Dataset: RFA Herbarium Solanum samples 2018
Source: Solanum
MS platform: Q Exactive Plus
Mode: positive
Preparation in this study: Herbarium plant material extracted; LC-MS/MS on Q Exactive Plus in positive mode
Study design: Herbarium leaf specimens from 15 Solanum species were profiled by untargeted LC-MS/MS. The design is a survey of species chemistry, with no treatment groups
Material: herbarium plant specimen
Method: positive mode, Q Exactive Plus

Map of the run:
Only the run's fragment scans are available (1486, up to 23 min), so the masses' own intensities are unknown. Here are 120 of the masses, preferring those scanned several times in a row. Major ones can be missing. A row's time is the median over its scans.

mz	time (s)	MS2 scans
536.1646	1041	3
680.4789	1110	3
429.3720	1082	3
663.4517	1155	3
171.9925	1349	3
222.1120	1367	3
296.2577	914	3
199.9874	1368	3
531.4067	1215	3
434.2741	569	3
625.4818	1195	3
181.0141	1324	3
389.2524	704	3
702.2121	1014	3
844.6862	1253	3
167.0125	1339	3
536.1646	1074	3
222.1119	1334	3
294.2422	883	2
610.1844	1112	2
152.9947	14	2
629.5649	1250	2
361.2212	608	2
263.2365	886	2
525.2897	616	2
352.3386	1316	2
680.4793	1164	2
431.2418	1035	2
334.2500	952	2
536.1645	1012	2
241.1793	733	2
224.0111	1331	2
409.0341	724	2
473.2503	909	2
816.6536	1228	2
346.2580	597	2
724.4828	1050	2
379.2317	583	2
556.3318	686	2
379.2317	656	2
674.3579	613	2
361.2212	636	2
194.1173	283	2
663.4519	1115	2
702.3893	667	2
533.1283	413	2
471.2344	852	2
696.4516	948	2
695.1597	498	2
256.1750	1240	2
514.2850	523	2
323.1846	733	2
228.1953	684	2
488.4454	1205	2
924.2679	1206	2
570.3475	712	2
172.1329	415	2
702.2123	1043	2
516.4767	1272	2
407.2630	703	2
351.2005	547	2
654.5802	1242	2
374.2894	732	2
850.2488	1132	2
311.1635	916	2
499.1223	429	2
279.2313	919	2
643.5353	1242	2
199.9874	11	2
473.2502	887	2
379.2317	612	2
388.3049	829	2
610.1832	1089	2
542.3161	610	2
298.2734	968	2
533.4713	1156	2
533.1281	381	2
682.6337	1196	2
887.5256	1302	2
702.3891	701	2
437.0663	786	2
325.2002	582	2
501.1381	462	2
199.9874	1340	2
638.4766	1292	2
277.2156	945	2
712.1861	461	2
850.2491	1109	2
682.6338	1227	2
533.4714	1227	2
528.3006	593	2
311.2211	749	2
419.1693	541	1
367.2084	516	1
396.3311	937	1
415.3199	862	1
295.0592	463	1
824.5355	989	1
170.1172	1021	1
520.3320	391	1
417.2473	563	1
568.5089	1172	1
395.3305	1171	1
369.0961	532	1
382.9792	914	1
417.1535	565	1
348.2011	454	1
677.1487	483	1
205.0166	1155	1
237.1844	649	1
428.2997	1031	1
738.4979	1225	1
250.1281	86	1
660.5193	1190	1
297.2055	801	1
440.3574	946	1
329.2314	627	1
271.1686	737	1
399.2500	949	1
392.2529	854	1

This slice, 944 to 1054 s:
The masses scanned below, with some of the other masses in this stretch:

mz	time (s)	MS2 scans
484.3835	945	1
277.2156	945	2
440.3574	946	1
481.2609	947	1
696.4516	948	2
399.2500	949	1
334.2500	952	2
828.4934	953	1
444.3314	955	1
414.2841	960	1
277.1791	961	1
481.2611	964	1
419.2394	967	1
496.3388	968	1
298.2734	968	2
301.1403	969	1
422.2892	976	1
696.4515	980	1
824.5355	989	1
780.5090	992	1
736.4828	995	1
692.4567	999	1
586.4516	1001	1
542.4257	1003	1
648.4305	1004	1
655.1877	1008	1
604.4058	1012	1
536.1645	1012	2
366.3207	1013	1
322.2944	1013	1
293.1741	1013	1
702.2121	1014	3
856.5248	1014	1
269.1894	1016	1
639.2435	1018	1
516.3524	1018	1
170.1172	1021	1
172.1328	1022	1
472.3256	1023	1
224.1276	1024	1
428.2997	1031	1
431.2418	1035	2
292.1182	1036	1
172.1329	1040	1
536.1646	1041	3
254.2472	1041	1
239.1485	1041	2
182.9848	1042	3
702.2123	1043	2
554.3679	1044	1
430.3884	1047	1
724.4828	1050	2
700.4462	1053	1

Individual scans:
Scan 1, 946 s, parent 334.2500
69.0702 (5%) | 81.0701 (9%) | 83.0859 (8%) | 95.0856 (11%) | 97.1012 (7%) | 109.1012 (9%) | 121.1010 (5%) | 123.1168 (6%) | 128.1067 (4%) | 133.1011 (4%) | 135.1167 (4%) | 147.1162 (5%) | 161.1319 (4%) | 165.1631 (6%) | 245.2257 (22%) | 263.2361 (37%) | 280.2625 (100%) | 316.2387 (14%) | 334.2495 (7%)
Losses from the precursor: H2O to 316.2387. Small ions: 165.1631 C12H21+, 123.1168 C9H15+, 109.1012 C8H13+, 97.1012 C7H13+, 95.0856 C7H11+, 83.0859 C6H11+, 81.0701 C6H9+, 69.0702 C5H9+. No confident formula. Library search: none.

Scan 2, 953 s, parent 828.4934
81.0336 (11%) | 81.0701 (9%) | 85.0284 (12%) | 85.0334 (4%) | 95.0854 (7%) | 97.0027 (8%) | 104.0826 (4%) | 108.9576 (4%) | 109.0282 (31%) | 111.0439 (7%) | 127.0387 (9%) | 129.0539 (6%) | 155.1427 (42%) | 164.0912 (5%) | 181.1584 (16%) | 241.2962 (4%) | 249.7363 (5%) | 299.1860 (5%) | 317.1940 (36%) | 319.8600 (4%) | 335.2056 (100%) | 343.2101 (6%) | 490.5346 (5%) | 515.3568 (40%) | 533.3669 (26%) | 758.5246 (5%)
Small ions: 155.1427 C10H19O+, 129.0539 C6H9O3+, 127.0387 C6H7O3+, 111.0439 C6H7O2+, 109.0282 C6H5O2+, 95.0854 C7H11+, 85.0284 C4H5O2+, 81.0701 C6H9+, 81.0336 C5H5O+. No confident formula. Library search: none.

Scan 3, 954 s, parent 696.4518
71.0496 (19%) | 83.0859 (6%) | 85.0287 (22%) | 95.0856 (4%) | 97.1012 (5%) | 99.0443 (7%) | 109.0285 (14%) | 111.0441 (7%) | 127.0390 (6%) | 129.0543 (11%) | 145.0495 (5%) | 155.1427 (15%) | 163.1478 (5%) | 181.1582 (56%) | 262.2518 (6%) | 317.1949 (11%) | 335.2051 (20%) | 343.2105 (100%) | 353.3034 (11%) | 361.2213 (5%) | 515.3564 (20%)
[M+NH4]+ of C34H62O13; a weak lead is CCCCCCCCC(CC(=O)O)OC(=O)CC(CCCCCCCC)OC1OC(C)C(O)C(O)C1OC1OC(C)C(O)C(O)C1O or something close to it. Estimated probability 0.50.
Assigned peaks: 71.0496 C4H7O+; 83.0859 C6H11+; 85.0287 C4H5O2+; 95.0856 C7H11+; 97.1012 C7H13+; 99.0443 C5H7O2+; 109.0285 C6H5O2+; 111.0441 C6H7O2+; 127.0390 C6H7O3+; 129.0543 C6H9O3+; 145.0495 C6H9O4+; 155.1427 C10H19O+; 163.1478 C12H19+; 181.1582 C12H21O+; 262.2518 C18H32N+; 317.1949 C16H29O6+; 335.2051 C16H31O7+; 343.2105 C18H31O6+; 353.3034 C22H41O3+; 361.2213 C18H33O7+; 515.3564 C28H51O8+ loss of C6H15NO5

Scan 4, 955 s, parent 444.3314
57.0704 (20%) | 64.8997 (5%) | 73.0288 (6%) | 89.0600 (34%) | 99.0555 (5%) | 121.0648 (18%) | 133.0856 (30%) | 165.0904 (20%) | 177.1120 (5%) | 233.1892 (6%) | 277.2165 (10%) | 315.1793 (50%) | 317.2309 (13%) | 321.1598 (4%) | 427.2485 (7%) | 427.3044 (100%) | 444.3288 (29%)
[M+NH4]+ of C24H42O6, probably CC(C)(C)CC(C)(C)c1ccc(OCCOCCOCCOCCOCCO)cc1. Estimated probability 0.75. Likely class: Benzene and substituted derivatives.
Assigned peaks: 57.0704 C4H9+; 73.0288 C3H5O2+; 121.0648 C8H9O+; 165.0904 C10H13O2+; 233.1892 C16H25O+; 315.1793 C16H27O6+ loss of C8H19N; 317.2309 C17H33O5+ loss of C7H13NO; 427.3044 C24H43O6+ loss of NH3; 444.3288 C24H46NO6+ precursor
Ranked candidates for C24H42O6 [M+NH4]+: 0.75 CC(C)(C)CC(C)(C)c1ccc(OCCOCCOCCOCCOCCO)cc1; 0.25 something else

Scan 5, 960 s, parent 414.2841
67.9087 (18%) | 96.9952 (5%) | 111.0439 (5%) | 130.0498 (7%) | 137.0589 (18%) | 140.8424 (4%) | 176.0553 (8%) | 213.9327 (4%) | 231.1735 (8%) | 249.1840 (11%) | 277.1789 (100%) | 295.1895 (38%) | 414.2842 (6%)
Likely formula C22H36O6 ([M+NH4]+, ion C22H40NO6+). Much of the strong signal is not assigned to this ion.

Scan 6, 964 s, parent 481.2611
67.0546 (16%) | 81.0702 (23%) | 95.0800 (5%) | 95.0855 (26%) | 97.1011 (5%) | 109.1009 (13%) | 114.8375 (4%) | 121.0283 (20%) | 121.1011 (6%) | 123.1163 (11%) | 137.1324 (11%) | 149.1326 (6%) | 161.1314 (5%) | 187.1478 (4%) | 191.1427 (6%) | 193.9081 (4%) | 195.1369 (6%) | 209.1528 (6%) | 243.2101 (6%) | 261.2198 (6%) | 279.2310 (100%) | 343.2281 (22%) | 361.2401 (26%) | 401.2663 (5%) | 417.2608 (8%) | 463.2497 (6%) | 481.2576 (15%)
Small ions: 149.1326 C11H17+, 137.1324 C10H17+, 123.1163 C9H15+, 121.1011 C9H13+, 109.1009 C8H13+, 95.0855 C7H11+, 81.0702 C6H9+, 67.0546 C5H7+. No confident formula. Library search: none.

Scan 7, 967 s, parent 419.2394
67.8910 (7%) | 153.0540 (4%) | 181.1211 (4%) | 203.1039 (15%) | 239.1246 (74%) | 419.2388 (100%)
Ion formula probably C22H36NaO6+. A better scan would help confirm this. Estimated probability 0.81.
Assigned peaks: 153.0540 C8H9O3+; 181.1211 C11H17O2+; 203.1039 C11H16NaO2+; 239.1246 C11H20NaO4+ loss of C11H16O2; 419.2388 C22H36NaO6+ precursor

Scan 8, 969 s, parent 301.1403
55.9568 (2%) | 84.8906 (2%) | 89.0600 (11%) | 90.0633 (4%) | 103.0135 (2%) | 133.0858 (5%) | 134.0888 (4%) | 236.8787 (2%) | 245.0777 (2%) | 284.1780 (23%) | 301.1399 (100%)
Likely formula C16H22O4 ([M+Na]+, ion C16H22NaO4+).

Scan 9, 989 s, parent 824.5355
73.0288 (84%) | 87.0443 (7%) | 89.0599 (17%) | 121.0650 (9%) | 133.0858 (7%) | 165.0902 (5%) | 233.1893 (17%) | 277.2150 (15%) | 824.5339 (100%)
Small ions: 133.0858 C6H13O3+, 121.0650 C8H9O+, 89.0599 C4H9O2+, 87.0443 C4H7O2+, 73.0288 C3H5O2+. Commonly read as 89.0599 (polyethylene glycol unit), though other structures fit. No confident formula. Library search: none.

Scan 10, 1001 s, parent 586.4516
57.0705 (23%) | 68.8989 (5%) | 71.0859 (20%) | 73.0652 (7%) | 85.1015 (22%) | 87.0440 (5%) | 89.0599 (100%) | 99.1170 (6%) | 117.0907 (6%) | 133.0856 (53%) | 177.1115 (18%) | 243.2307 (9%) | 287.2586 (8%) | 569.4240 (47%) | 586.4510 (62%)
[M+NH4]+ of C29H60O10; a weak lead is CCCCCCCCCCCOCCOCCOCCOCCOCCOCCOCCOCCOCCO or something close to it. Estimated probability 0.62. Likely class: Organooxygen compounds.
Assigned peaks: 57.0705 C4H9+; 71.0859 C5H11+; 73.0652 C4H9O+; 85.1015 C6H13+; 87.0440 C4H7O2+; 89.0599 C4H9O2+; 99.1170 C7H15+; 117.0907 C6H13O2+; 133.0856 C6H13O3+; 177.1115 C8H17O4+; 243.2307 C15H31O2+; 569.4240 C29H61O10+ loss of NH3; 586.4510 C29H64NO10+ precursor

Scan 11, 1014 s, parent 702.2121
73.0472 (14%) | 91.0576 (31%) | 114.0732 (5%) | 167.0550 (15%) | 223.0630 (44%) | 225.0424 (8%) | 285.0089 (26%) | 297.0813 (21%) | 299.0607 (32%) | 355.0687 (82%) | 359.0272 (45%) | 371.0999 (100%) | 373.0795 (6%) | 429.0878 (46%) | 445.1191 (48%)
Likely siloxane background ion. Estimated probability 0.95.

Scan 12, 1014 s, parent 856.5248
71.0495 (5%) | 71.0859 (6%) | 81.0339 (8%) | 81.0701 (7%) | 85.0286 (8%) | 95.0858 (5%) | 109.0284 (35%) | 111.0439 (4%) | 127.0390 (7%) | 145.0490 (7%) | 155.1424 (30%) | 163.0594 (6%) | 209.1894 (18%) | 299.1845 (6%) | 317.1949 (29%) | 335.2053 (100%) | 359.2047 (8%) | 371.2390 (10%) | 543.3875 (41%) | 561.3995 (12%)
Small ions: 155.1424 C10H19O+, 127.0390 C6H7O3+, 109.0284 C6H5O2+, 85.0286 C4H5O2+, 81.0701 C6H9+, 81.0339 C5H5O+, 71.0859 C5H11+. No confident formula. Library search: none.

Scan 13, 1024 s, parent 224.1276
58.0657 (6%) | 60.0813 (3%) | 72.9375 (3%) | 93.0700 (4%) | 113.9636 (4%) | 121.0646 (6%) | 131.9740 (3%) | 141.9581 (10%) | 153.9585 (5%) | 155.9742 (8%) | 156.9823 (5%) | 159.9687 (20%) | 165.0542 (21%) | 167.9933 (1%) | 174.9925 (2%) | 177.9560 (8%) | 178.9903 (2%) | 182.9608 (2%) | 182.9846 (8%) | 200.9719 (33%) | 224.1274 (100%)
Ion formula probably C12H18NO3+.

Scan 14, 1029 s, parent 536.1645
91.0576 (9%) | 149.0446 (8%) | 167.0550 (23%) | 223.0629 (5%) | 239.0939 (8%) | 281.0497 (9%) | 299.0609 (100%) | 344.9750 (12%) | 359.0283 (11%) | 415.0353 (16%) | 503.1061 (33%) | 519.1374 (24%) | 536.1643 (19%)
Likely siloxane background ion. Estimated probability 0.95.

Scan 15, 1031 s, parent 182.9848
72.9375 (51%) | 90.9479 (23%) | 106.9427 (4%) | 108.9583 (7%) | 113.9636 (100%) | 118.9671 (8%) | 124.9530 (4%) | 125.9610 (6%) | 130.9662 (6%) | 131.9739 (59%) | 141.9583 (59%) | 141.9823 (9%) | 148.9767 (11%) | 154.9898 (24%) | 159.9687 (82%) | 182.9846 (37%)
Likely inorganic or metal-containing ion. Estimated probability 0.80.

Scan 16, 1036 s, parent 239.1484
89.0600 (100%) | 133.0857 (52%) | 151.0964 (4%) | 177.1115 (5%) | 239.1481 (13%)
[M+H]+ of C10H22O6, probably pentaethylene glycol, OCCOCCOCCOCCOCCO. Estimated probability 0.90.
Assigned peaks: 89.0600 C4H9O2+ loss of C6H14O4; 133.0857 C6H13O3+ loss of C4H10O3; 151.0964 C6H15O4+ loss of C4H8O2; 177.1115 C8H17O4+ loss of C2H6O2; 239.1481 C10H23O6+ precursor
Ranked candidates for C10H22O6 [M+H]+: 0.90 pentaethylene glycol, OCCOCCOCCOCCOCCO; 0.10 something else

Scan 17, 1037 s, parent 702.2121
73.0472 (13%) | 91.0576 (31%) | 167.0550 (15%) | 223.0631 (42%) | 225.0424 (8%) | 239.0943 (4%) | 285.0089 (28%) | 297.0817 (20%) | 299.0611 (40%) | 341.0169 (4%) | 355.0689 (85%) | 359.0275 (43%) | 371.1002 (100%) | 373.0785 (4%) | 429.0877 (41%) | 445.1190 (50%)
Likely siloxane background ion. Estimated probability 0.95.

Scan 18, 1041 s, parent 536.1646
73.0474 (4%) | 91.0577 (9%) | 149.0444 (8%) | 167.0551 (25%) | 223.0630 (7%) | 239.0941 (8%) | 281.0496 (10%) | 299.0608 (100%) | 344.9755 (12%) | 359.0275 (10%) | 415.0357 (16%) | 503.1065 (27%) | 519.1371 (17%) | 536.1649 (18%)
Likely siloxane background ion. Estimated probability 0.95.

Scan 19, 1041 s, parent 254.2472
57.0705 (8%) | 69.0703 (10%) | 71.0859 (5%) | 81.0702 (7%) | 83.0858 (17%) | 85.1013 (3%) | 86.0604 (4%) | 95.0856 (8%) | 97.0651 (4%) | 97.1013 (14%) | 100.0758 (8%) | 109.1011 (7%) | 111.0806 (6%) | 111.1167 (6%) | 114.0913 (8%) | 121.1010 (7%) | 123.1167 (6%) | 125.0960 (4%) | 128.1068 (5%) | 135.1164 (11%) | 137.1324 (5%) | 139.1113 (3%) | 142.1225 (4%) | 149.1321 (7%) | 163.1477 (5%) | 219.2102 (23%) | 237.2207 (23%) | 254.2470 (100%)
Likely formula C16H31NO ([M+H]+, ion C16H32NO+). Estimated probability 0.78.
Assigned peaks: 57.0705 C4H9+ loss of C12H23NO; 69.0703 C5H9+ loss of C11H23NO; 71.0859 C5H11+ loss of C11H21NO; 81.0702 C6H9+ loss of C10H23NO; 83.0858 C6H11+ loss of C10H21NO; 85.1013 C6H13+ loss of C10H19NO; 86.0604 C4H8NO+ loss of C12H24; 95.0856 C7H11+ loss of C9H21NO; 97.0651 C6H9O+ loss of C10H23N; 97.1013 C7H13+ loss of C9H19NO; 100.0758 C5H10NO+ loss of C11H22; 109.1011 C8H13+ loss of C8H19NO; 111.0806 C7H11O+ loss of C9H21N; 111.1167 C8H15+ loss of C8H17NO; 114.0913 C6H12NO+ loss of C10H20; 121.1010 C9H13+; 123.1167 C9H15+ loss of C7H17NO; 125.0960 C8H13O+ loss of C8H19N; 128.1068 C7H14NO+ loss of C9H18; 135.1164 C10H15+; 137.1324 C10H17+ loss of C6H15NO; 139.1113 C9H15O+ loss of C7H17N; 142.1225 C8H16NO+ loss of C8H16; 219.2102 C16H27+ loss of H2O + NH3; 237.2207 C16H29O+ loss of NH3; 254.2470 C16H32NO+ precursor

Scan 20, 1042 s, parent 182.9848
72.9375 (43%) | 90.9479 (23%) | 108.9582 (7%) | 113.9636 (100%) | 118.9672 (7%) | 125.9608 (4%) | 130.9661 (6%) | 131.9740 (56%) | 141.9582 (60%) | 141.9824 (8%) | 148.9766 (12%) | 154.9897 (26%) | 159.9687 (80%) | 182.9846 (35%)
Likely inorganic or metal-containing ion. Estimated probability 0.80.

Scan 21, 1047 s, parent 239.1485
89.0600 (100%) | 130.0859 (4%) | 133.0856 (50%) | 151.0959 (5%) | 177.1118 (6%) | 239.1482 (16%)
[M+H]+ of C10H22O6, probably pentaethylene glycol, OCCOCCOCCOCCOCCO. Estimated probability 0.90. Likely class: Organooxygen compounds.
Assigned peaks: 89.0600 C4H9O2+ loss of C6H14O4; 133.0856 C6H13O3+ loss of C4H10O3; 151.0959 C6H15O4+ loss of C4H8O2; 177.1118 C8H17O4+ loss of C2H6O2; 239.1482 C10H23O6+ precursor
Ranked candidates for C10H22O6 [M+H]+: 0.90 pentaethylene glycol, OCCOCCOCCOCCOCCO; 0.10 something else

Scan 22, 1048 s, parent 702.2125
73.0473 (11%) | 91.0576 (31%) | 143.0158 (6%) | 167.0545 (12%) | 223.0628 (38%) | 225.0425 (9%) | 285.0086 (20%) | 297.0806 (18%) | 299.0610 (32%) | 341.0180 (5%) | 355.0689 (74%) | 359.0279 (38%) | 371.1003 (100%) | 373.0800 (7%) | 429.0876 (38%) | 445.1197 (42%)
Likely siloxane background ion. Estimated probability 0.95.

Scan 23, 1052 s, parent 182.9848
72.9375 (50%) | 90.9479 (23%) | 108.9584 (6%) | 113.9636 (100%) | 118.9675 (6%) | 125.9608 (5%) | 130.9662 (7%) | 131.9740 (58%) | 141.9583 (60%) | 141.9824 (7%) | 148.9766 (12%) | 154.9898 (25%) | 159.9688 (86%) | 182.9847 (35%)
Likely inorganic or metal-containing ion. Estimated probability 0.80.

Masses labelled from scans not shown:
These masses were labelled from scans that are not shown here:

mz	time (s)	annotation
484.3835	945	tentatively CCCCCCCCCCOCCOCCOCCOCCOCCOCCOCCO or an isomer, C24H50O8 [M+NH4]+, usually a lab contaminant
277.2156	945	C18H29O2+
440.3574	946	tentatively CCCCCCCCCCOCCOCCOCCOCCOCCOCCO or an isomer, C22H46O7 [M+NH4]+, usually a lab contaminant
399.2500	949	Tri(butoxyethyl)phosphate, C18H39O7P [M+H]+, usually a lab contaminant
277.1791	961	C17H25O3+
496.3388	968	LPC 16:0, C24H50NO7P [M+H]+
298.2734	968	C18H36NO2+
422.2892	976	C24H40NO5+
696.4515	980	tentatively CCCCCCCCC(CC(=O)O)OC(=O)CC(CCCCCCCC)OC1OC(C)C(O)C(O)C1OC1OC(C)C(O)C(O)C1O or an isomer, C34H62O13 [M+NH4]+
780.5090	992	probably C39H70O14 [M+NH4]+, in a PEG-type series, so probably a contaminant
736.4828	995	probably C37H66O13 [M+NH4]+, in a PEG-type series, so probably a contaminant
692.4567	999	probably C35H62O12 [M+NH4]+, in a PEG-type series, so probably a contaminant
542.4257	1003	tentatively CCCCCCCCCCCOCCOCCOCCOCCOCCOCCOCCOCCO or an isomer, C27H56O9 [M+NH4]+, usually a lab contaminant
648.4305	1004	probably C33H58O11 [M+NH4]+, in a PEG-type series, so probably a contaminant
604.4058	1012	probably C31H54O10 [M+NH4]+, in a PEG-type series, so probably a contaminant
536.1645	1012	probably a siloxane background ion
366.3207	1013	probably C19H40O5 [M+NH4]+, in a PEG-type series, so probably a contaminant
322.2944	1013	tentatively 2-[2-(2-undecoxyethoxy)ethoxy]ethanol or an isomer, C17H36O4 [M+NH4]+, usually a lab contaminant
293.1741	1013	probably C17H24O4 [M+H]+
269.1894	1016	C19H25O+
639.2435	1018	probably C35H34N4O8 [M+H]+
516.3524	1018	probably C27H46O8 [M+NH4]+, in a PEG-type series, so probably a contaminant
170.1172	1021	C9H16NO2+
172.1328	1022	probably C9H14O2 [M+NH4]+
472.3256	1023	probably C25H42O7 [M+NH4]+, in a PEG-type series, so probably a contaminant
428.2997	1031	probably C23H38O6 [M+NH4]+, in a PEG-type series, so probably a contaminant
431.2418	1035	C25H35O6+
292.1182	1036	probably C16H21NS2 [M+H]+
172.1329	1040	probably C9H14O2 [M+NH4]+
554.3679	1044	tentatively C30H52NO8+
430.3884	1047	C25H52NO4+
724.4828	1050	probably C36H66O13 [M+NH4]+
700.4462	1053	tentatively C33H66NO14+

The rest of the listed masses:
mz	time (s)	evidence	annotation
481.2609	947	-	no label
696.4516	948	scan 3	tentatively CCCCCCCCC(CC(=O)O)OC(=O)CC(CCCCCCCC)OC1OC(C)C(O)C(O)C1OC1OC(C)C(O)C(O)C1O or an isomer, C34H62O13 [M+NH4]+
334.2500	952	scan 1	no label
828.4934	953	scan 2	no label
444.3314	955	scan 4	likely CC(C)(C)CC(C)(C)c1ccc(OCCOCCOCCOCCOCCO)cc1, C24H42O6 [M+NH4]+, usually a lab contaminant
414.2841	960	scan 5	probably C22H36O6 [M+NH4]+ (the spectrum may be mixed)
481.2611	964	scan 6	no label
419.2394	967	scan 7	tentatively C22H36NaO6+
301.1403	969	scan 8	probably C16H22O4 [M+Na]+
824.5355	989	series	likely an ethoxylated polymer, in a series 44.026 Da apart in neutral mass
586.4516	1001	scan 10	tentatively CCCCCCCCCCCOCCOCCOCCOCCOCCOCCOCCOCCOCCO or an isomer, C29H60O10 [M+NH4]+, usually a lab contaminant
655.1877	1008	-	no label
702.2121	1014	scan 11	probably a siloxane background ion
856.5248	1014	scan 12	no label
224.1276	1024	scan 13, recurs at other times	tentatively C12H18NO3+ (perhaps background, or a peak's tail)
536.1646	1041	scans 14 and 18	probably a siloxane background ion
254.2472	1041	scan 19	probably C16H31NO [M+H]+
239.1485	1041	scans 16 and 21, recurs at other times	likely pentaethylene glycol, C10H22O6 [M+H]+, usually a lab contaminant (perhaps background, or a peak's tail)
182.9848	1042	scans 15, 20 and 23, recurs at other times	probably an inorganic or metal-containing ion (perhaps background, or a peak's tail)
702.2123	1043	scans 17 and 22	probably a siloxane background ion